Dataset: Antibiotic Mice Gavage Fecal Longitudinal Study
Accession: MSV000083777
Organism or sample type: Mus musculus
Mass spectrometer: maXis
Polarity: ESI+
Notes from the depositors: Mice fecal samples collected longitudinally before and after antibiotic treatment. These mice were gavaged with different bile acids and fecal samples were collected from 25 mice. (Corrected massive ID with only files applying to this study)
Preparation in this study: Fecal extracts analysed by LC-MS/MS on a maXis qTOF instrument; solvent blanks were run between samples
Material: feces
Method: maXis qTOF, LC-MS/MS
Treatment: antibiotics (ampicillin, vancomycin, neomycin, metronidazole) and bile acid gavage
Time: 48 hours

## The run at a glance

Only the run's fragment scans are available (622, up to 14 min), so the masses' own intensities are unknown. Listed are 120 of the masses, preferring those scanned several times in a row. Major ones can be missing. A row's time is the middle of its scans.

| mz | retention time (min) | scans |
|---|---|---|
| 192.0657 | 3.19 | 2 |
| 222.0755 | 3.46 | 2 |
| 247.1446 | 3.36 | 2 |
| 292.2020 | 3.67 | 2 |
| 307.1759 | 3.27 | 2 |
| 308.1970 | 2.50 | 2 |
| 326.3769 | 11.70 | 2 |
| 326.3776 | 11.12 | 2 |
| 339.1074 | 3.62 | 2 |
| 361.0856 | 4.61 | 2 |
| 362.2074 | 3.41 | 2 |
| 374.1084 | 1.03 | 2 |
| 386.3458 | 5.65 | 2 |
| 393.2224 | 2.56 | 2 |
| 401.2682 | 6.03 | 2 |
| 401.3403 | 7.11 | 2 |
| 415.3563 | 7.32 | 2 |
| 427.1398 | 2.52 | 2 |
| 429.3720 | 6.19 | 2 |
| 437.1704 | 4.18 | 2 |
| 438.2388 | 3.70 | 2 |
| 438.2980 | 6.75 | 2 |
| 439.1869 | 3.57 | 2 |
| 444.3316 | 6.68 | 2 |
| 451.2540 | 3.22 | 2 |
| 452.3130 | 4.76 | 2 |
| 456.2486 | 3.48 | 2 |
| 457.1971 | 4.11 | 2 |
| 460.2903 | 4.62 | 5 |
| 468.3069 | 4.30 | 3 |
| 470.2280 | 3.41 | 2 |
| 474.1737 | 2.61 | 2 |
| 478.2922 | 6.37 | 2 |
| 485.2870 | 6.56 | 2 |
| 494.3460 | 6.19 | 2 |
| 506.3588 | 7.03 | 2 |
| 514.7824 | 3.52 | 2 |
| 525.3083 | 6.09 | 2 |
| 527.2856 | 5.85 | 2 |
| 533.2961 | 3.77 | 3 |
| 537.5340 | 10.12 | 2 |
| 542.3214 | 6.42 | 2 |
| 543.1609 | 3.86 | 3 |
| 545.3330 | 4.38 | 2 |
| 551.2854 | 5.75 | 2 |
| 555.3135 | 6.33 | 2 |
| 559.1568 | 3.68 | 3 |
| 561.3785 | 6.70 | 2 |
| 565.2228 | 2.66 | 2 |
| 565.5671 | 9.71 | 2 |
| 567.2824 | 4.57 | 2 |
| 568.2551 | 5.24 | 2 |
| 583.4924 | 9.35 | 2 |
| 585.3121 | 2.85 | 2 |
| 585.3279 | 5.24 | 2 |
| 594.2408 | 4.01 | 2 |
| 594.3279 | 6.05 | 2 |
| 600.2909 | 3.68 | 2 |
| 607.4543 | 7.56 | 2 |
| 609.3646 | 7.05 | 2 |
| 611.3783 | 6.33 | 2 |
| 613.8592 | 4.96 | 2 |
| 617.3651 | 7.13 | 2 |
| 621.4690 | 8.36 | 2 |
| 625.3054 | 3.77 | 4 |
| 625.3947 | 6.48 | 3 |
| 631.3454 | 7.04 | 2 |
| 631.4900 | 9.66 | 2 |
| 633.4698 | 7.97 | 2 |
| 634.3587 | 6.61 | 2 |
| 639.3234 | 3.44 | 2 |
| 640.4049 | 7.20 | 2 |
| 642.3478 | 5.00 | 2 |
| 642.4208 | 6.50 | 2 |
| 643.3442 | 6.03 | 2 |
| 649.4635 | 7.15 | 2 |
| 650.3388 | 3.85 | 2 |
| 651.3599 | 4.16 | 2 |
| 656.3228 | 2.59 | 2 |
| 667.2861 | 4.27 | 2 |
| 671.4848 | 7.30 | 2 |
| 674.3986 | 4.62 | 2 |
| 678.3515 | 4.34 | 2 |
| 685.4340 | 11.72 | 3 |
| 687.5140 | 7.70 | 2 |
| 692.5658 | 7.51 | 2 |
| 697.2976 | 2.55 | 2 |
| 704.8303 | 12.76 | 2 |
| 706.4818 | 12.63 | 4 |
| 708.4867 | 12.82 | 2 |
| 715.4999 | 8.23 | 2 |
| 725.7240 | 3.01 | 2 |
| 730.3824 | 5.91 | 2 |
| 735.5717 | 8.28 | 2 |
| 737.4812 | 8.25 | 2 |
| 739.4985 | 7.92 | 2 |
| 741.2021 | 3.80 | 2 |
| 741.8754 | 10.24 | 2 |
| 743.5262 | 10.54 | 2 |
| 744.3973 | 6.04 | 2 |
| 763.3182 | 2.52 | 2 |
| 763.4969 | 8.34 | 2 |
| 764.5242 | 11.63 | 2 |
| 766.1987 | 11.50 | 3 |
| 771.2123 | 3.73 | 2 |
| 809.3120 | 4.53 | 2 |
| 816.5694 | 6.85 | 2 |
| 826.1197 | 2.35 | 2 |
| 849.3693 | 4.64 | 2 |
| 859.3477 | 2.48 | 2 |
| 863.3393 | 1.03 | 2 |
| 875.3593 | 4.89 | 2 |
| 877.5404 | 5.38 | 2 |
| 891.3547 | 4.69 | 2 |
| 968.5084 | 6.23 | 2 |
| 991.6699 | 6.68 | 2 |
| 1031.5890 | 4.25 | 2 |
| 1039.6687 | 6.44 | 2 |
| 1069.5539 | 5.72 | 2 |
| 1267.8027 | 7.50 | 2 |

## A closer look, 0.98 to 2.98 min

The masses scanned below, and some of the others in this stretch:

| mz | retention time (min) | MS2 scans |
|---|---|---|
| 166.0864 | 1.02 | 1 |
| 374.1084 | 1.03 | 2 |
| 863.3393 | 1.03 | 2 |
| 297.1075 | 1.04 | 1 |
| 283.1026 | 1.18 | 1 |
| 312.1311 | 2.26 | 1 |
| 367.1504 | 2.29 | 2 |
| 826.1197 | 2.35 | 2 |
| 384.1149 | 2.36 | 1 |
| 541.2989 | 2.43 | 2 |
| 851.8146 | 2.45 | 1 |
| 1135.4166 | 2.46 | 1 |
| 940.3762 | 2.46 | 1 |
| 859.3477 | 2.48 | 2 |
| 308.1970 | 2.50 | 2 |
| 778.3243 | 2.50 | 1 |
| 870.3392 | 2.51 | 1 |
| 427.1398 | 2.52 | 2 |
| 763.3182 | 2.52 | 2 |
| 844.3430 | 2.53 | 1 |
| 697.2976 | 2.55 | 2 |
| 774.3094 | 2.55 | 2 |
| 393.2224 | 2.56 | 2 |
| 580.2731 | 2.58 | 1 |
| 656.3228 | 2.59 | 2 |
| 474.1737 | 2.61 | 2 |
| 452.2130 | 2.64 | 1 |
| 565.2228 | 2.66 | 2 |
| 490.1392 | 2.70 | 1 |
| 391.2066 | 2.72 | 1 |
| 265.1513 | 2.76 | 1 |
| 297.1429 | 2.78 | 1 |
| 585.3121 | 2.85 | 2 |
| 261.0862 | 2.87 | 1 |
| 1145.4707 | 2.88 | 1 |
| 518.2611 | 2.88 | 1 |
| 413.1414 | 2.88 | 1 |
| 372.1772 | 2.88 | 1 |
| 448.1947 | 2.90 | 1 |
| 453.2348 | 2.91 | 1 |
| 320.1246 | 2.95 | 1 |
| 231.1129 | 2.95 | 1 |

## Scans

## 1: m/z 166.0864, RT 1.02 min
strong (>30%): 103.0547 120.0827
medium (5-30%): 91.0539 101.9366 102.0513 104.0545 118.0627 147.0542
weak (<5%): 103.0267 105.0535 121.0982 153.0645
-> Ion formula probably C9H12NO2+. Possibly formed in the source. Estimated probability 0.59.
Peak formulas, by exact mass:
  91.0539 = C7H7+
  103.0547 = C8H7+

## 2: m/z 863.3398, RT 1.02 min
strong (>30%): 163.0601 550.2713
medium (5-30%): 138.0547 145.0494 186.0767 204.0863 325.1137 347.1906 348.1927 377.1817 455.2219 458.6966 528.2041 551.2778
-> Low-mass fragments fit 145.0494 C6H9O4+, 138.0547 C7H8NO2+.

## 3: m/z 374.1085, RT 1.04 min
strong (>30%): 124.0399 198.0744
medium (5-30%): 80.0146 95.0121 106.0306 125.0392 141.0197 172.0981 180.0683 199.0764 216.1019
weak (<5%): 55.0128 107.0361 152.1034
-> C15H20NO10+; most likely C15H19NO10 as [M+H]+. No structure assigned. This scan alone may not settle the call. Estimated probability 0.71.
Peak formulas, by exact mass:
  95.0121 = C5H3O2+
  124.0399 = C6H6NO2+
  216.1019 = C13H14NO2+

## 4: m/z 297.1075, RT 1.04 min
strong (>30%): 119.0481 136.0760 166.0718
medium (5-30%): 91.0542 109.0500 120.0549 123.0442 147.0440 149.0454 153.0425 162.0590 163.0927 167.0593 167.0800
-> Low-mass fragments fit 166.0718 C6H8N5O+, 149.0454 C6H5N4O+, 136.0760 C8H10NO+, 123.0442 C7H7O2+, 120.0549 C6H6N3+, 91.0542 C7H7+. Possible markers: 136.0760 (tyrosine immonium).

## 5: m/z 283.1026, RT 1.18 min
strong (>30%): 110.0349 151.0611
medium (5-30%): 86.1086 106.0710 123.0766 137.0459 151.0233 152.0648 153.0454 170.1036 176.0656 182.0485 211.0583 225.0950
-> Ion formula probably C11H15N4O5+. This scan alone may not settle the call. Estimated probability 0.86.
Peak formulas, by exact mass:
  110.0349 = C4H4N3O+
  123.0766 = C3H11N2O3+
  137.0459 = C5H5N4O+
  151.0611 = C6H7N4O+
  176.0656 = C5H10N3O4+
Structure candidates for C11H14N4O5 [M+H]+, most likely first:
  1-Methylinosine, Cn1cnc2c(ncn2C2OC(CO)C(O)C2O)c1=O (0.10)
  none of these (0.90)

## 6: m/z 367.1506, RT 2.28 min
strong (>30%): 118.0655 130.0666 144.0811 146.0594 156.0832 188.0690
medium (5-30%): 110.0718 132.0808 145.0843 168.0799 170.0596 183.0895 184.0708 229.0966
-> Tentatively 1-beta-D-Glucopyranosyl-L-tryptophan, NC(Cc1cn(C2OC(CO)C(O)C(O)C2O)c2ccccc12)C(=O)O (C17H22N2O7, [M+H]+). Estimated probability 0.69. Likely class: Nucleoside and nucleotide analogues.
Peak formulas, by exact mass:
  118.0655 = C8H8N+
  132.0808 = C9H10N+
  144.0811 = C10H10N+
  146.0594 = C9H8NO+
  168.0799 = C12H10N+
  170.0596 = C11H8NO+
  183.0895 = C9H13NO3+•
  229.0966 = C13H13N2O2+
Structure candidates for C17H22N2O7 [M+H]+, most likely first:
  1-beta-D-Glucopyranosyl-L-tryptophan, NC(Cc1cn(C2OC(CO)C(O)C(O)C2O)c2ccccc12)C(=O)O (0.69)
  Tryptophan 2-C-mannoside, NC(Cc1c(C2OC(CO)C(O)C(O)C2O)[nH]c2ccccc12)C(=O)O (0.09)
  none of these (0.22)

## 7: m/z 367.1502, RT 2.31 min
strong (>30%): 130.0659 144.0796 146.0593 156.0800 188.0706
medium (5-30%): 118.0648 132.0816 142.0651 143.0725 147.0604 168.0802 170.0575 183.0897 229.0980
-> Tentatively 1-beta-D-Glucopyranosyl-L-tryptophan, NC(Cc1cn(C2OC(CO)C(O)C(O)C2O)c2ccccc12)C(=O)O (C17H22N2O7, [M+H]+). Estimated probability 0.68.
Peak formulas, by exact mass:
  118.0648 = C8H8N+
  142.0651 = C10H8N+
  143.0725 = C10H9N+•
  144.0796 = C10H10N+
  146.0593 = C9H8NO+
  156.0800 = C11H10N+
  168.0802 = C12H10N+
  170.0575 = C8H10O4+•
  188.0706 = C11H10NO2+
Structure candidates for C17H22N2O7 [M+H]+, most likely first:
  1-beta-D-Glucopyranosyl-L-tryptophan, NC(Cc1cn(C2OC(CO)C(O)C(O)C2O)c2ccccc12)C(=O)O (0.68)
  Tryptophan 2-C-mannoside, NC(Cc1c(C2OC(CO)C(O)C(O)C2O)[nH]c2ccccc12)C(=O)O (0.09)
  none of these (0.23)

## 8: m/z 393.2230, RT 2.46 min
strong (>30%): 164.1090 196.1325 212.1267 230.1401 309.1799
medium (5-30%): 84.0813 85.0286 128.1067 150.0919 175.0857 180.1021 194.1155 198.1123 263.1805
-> Low-mass fragments fit 128.1067 C7H14NO+, 85.0286 C4H5O2+, 84.0813 C5H10N+. Possible markers: 84.0813 (lysine or pipecolate immonium).

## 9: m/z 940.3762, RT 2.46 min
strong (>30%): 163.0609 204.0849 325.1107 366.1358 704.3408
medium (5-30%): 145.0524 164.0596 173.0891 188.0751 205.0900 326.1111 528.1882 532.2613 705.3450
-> Unassigned.

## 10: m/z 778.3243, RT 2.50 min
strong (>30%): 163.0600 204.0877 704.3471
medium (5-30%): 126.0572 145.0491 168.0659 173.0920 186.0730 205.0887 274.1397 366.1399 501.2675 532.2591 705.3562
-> Low-mass fragments fit 173.0920 C7H13N2O3+, 168.0659 C8H10NO3+, 163.0600 C6H11O5+. Possible markers: 163.0600 (hexose oxonium).

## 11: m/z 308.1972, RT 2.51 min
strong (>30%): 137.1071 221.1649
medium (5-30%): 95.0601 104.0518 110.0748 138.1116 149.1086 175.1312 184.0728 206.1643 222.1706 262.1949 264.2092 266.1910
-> C16H26N3O3+; most likely C16H25N3O3 as [M+H]+. No structure assigned. This scan alone may not settle the call. Estimated probability 0.84.
Peak formulas, by exact mass:
  95.0601 = C5H7N2+
  137.1071 = C8H13N2+
  206.1643 = C12H20N3+
  221.1649 = C13H21N2O+

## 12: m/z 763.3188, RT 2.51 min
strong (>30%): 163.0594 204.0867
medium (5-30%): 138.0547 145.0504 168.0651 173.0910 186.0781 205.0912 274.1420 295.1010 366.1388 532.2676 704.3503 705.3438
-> Low-mass fragments fit 173.0910 C7H13N2O3+, 168.0651 C8H10NO3+, 145.0504 C7H5N4+, 138.0547 C7H8NO2+.

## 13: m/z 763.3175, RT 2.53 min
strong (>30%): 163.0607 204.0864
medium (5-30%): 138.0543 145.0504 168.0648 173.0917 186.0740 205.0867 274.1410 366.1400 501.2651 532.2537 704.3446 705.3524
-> Low-mass fragments fit 173.0917 C7H13N2O3+, 145.0504 C7H5N4+.

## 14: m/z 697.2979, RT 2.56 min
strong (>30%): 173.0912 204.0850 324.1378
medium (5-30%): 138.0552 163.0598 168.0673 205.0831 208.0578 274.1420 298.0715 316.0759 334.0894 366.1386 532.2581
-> Low-mass fragments fit 173.0912 C7H13N2O3+, 163.0598 C6H11O5+, 138.0552 C7H8NO2+. Possible markers: 163.0598 (hexose oxonium).

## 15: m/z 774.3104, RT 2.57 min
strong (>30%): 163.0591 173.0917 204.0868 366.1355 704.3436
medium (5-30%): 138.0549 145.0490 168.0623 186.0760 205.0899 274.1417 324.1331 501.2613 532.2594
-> Low-mass fragments fit 173.0917 C7H13N2O3+, 138.0549 C7H8NO2+.

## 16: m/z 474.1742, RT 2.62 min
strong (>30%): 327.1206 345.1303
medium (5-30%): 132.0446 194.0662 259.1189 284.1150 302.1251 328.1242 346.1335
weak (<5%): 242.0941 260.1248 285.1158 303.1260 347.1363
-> Likely Folinic acid, Nc1nc(=O)c2c([nH]1)NCC(CNc1ccc(C(=O)NC(CCC(=O)O)C(=O)O)cc1)N2C=O (C20H23N7O7, [M+H]+). Estimated probability 0.75. Likely class: Carboxylic acids and derivatives.
Peak formulas, by exact mass:
  132.0446 = C8H6NO+
  259.1189 = C13H15N4O2+
  284.1150 = C16H16N2O3+•
  302.1251 = C14H16N5O3+
  345.1303 = C15H17N6O4+
Structure candidates for C20H23N7O7 [M+H]+, most likely first:
  Folinic acid, Nc1nc(=O)c2c([nH]1)NCC(CNc1ccc(C(=O)NC(CCC(=O)O)C(=O)O)cc1)N2C=O (0.75)
  CN1C(=O)c2nc(N)nc(=O)n2CC1CNc1ccc(C(=O)NC(CCC(=O)O)C(=O)O)cc1 (0.05)
  10-Formyltetrahydrofolate, Nc1nc2c(c(=O)[nH]1)NC(CN(C=O)c1ccc(C(=O)NC(CCC(=O)O)C(=O)O)cc1)CN2 (0.03)
  none of these (0.17)

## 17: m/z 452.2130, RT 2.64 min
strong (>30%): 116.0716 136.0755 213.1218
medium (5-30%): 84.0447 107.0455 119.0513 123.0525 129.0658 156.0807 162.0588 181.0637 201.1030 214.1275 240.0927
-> Low-mass fragments fit 156.0807 C11H10N+, 136.0755 C8H10NO+, 129.0658 C5H9N2O2+, 84.0447 C4H6NO+. Possible markers: 136.0755 (tyrosine immonium), 84.0447 (glutamate or glutamine fragment).

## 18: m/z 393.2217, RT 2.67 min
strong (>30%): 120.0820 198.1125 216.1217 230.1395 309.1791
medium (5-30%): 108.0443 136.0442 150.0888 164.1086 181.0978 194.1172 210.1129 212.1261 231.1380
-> Low-mass fragments fit 108.0443 C6H6NO+.

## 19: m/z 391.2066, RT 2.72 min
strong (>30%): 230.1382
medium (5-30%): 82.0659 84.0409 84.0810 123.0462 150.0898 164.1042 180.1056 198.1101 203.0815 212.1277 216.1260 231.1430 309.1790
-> Low-mass fragments fit 84.0810 C5H10N+. Possible markers: 84.0810 (lysine or pipecolate immonium).

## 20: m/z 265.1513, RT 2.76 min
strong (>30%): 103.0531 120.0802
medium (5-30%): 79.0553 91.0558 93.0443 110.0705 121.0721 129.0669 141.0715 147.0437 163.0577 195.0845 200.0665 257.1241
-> No confident match or formula.

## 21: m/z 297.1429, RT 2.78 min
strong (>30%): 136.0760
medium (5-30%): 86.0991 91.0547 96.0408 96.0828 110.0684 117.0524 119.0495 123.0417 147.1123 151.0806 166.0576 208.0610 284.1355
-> Low-mass fragments fit 147.1123 C6H15N2O2+, 136.0760 C8H10NO+, 91.0547 C7H7+. Possible markers: 136.0760 (tyrosine immonium).

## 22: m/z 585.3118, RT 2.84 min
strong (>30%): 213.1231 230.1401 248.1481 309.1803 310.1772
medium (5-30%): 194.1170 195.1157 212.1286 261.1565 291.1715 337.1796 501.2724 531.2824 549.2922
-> C27H45N4O10+; most likely C27H44N4O10 as [M+H]+. No structure assigned. Estimated probability 0.82.
Peak formulas, by exact mass:
  194.1170 = C11H16NO2+
  195.1157 = C15H15+
  212.1286 = C11H18NO3+
  213.1231 = C10H17N2O3+
  230.1401 = C14H18N2O+•
  248.1481 = C11H22NO5+
  291.1715 = C19H21N3+•
  309.1803 = C16H25N2O4+
  531.2824 = C27H39N4O7+
  549.2922 = C27H41N4O8+
Structure candidates for C27H44N4O10 [M+H]+, most likely first:
  CC(C)CC(NCC(=O)C(O)C(O)C(O)CO)C(=O)N1CCCC1C(=O)N1CCCC1C(=O)N1CCCC1C(=O)O (in silico) (0.11)
  CCC(C)C(NCC(=O)C(O)C(O)C(O)CO)C(=O)N1CCCC1C(=O)N1CCCC1C(=O)N1CCCC1C(=O)O (in silico) (0.03)
  none of these (0.86)

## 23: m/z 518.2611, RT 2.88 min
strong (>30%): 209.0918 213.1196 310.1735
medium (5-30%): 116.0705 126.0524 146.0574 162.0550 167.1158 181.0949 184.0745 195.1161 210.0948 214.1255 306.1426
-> Low-mass fragments fit 116.0705 C5H10NO2+.

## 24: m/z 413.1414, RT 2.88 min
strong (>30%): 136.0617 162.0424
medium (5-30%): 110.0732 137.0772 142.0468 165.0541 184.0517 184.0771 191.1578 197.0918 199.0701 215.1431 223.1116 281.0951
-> [M+H]+ of C15H20N6O8; probably N6-Threonylcarbamoyladenosine, CC(O)C(NC(=O)Nc1ncnc2c1ncn2C1OC(CO)C(O)C1O)C(=O)O or a near isomer. Estimated probability 0.74.
Peak formulas, by exact mass:
  136.0617 = C5H6N5+
  162.0424 = C8H6N2O2+•
  165.0541 = C9H9O3+
  197.0918 = C9H13N2O3+
  199.0701 = C8H11N2O4+
Structure candidates for C15H20N6O8 [M+H]+, most likely first:
  N6-Threonylcarbamoyladenosine, CC(O)C(NC(=O)Nc1ncnc2c1ncn2C1OC(CO)C(O)C1O)C(=O)O (0.45)
  CC(O)C(NC(=O)Nc1ncnc2c1ncn2C1(CO)OCC(O)C1O)C(=O)O (0.03)
  none of these (0.52)

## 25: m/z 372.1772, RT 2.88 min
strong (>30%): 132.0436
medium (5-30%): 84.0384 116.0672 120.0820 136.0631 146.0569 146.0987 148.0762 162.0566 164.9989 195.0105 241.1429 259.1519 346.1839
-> No confident match or formula.

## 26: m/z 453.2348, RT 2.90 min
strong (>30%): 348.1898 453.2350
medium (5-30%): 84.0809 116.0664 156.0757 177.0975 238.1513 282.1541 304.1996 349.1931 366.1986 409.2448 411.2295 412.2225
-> Ion formula probably C21H33N4O7+. This scan alone may not settle the call. Estimated probability 0.72.
Peak formulas, by exact mass:
  84.0809 = C5H10N+
  156.0757 = C6H10N3O2+
  177.0975 = C5H13N4O3+
  282.1541 = C11H24NO7+
  348.1898 = C18H26N3O4+
  409.2448 = C20H33N4O5+
  453.2350 = precursor

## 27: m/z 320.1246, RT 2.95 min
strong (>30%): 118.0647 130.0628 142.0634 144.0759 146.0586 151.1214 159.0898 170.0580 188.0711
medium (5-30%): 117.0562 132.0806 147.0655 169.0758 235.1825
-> C15H18N3O5+; most likely C15H17N3O5 as [M+H]+. No structure assigned. Estimated probability 0.88. Likely class: Carboxylic acids and derivatives.
Peak formulas, by exact mass:
  117.0562 = C8H7N+•
  118.0647 = C8H8N+
  132.0806 = C9H10N+
  144.0759 = C5H10N3O2+
  147.0655 = C6H11O4+
  169.0758 = C11H9N2+
  170.0580 = C8H10O4+•
  188.0711 = C11H10NO2+

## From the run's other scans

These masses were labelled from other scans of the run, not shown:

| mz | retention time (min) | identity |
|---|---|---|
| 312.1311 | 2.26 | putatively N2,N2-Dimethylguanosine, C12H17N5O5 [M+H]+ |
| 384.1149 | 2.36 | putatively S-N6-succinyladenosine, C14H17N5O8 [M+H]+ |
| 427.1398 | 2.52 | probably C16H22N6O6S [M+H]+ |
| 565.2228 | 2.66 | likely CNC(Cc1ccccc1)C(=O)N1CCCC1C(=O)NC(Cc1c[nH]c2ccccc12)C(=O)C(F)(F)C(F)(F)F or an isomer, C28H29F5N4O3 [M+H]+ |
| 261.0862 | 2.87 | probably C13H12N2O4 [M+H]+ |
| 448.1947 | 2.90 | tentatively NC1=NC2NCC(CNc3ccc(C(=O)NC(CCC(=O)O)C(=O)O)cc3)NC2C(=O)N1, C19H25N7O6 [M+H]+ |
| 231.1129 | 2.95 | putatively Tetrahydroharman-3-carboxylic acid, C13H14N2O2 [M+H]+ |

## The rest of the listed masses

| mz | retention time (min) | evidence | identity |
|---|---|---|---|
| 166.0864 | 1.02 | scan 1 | tentatively C9H12NO2+ |
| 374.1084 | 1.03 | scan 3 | probably C15H19NO10 [M+H]+ |
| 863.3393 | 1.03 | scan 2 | not assigned |
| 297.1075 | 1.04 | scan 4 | not assigned |
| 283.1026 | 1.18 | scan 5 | tentatively C11H15N4O5+ |
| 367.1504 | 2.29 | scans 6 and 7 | tentatively 1-beta-D-Glucopyranosyl-L-tryptophan, C17H22N2O7 [M+H]+ |
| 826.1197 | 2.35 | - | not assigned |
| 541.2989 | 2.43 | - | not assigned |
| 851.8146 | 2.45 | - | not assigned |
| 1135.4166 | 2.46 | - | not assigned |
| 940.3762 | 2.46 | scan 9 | not assigned |
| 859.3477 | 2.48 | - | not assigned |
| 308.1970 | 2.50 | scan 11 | probably C16H25N3O3 [M+H]+ |
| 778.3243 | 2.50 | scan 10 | not assigned |
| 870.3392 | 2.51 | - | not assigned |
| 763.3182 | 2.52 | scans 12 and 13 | not assigned |
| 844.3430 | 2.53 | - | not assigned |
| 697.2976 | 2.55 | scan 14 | not assigned |
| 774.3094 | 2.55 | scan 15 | not assigned |
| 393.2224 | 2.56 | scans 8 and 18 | not assigned |
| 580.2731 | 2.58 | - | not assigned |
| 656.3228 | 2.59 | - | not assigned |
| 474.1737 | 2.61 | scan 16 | likely Folinic acid, C20H23N7O7 [M+H]+ |
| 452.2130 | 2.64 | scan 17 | not assigned |
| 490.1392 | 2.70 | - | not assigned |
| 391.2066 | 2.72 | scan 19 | not assigned |
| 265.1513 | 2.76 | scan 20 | not assigned |
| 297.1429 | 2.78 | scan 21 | not assigned |
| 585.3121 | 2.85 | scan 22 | probably C27H44N4O10 [M+H]+ |
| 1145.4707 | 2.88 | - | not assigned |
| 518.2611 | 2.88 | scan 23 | not assigned |
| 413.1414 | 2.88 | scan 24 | likely N6-Threonylcarbamoyladenosine or an isomer, C15H20N6O8 [M+H]+ |
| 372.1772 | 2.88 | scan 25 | not assigned |
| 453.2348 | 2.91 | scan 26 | tentatively C21H33N4O7+ |
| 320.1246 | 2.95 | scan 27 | probably C15H17N3O5 [M+H]+ |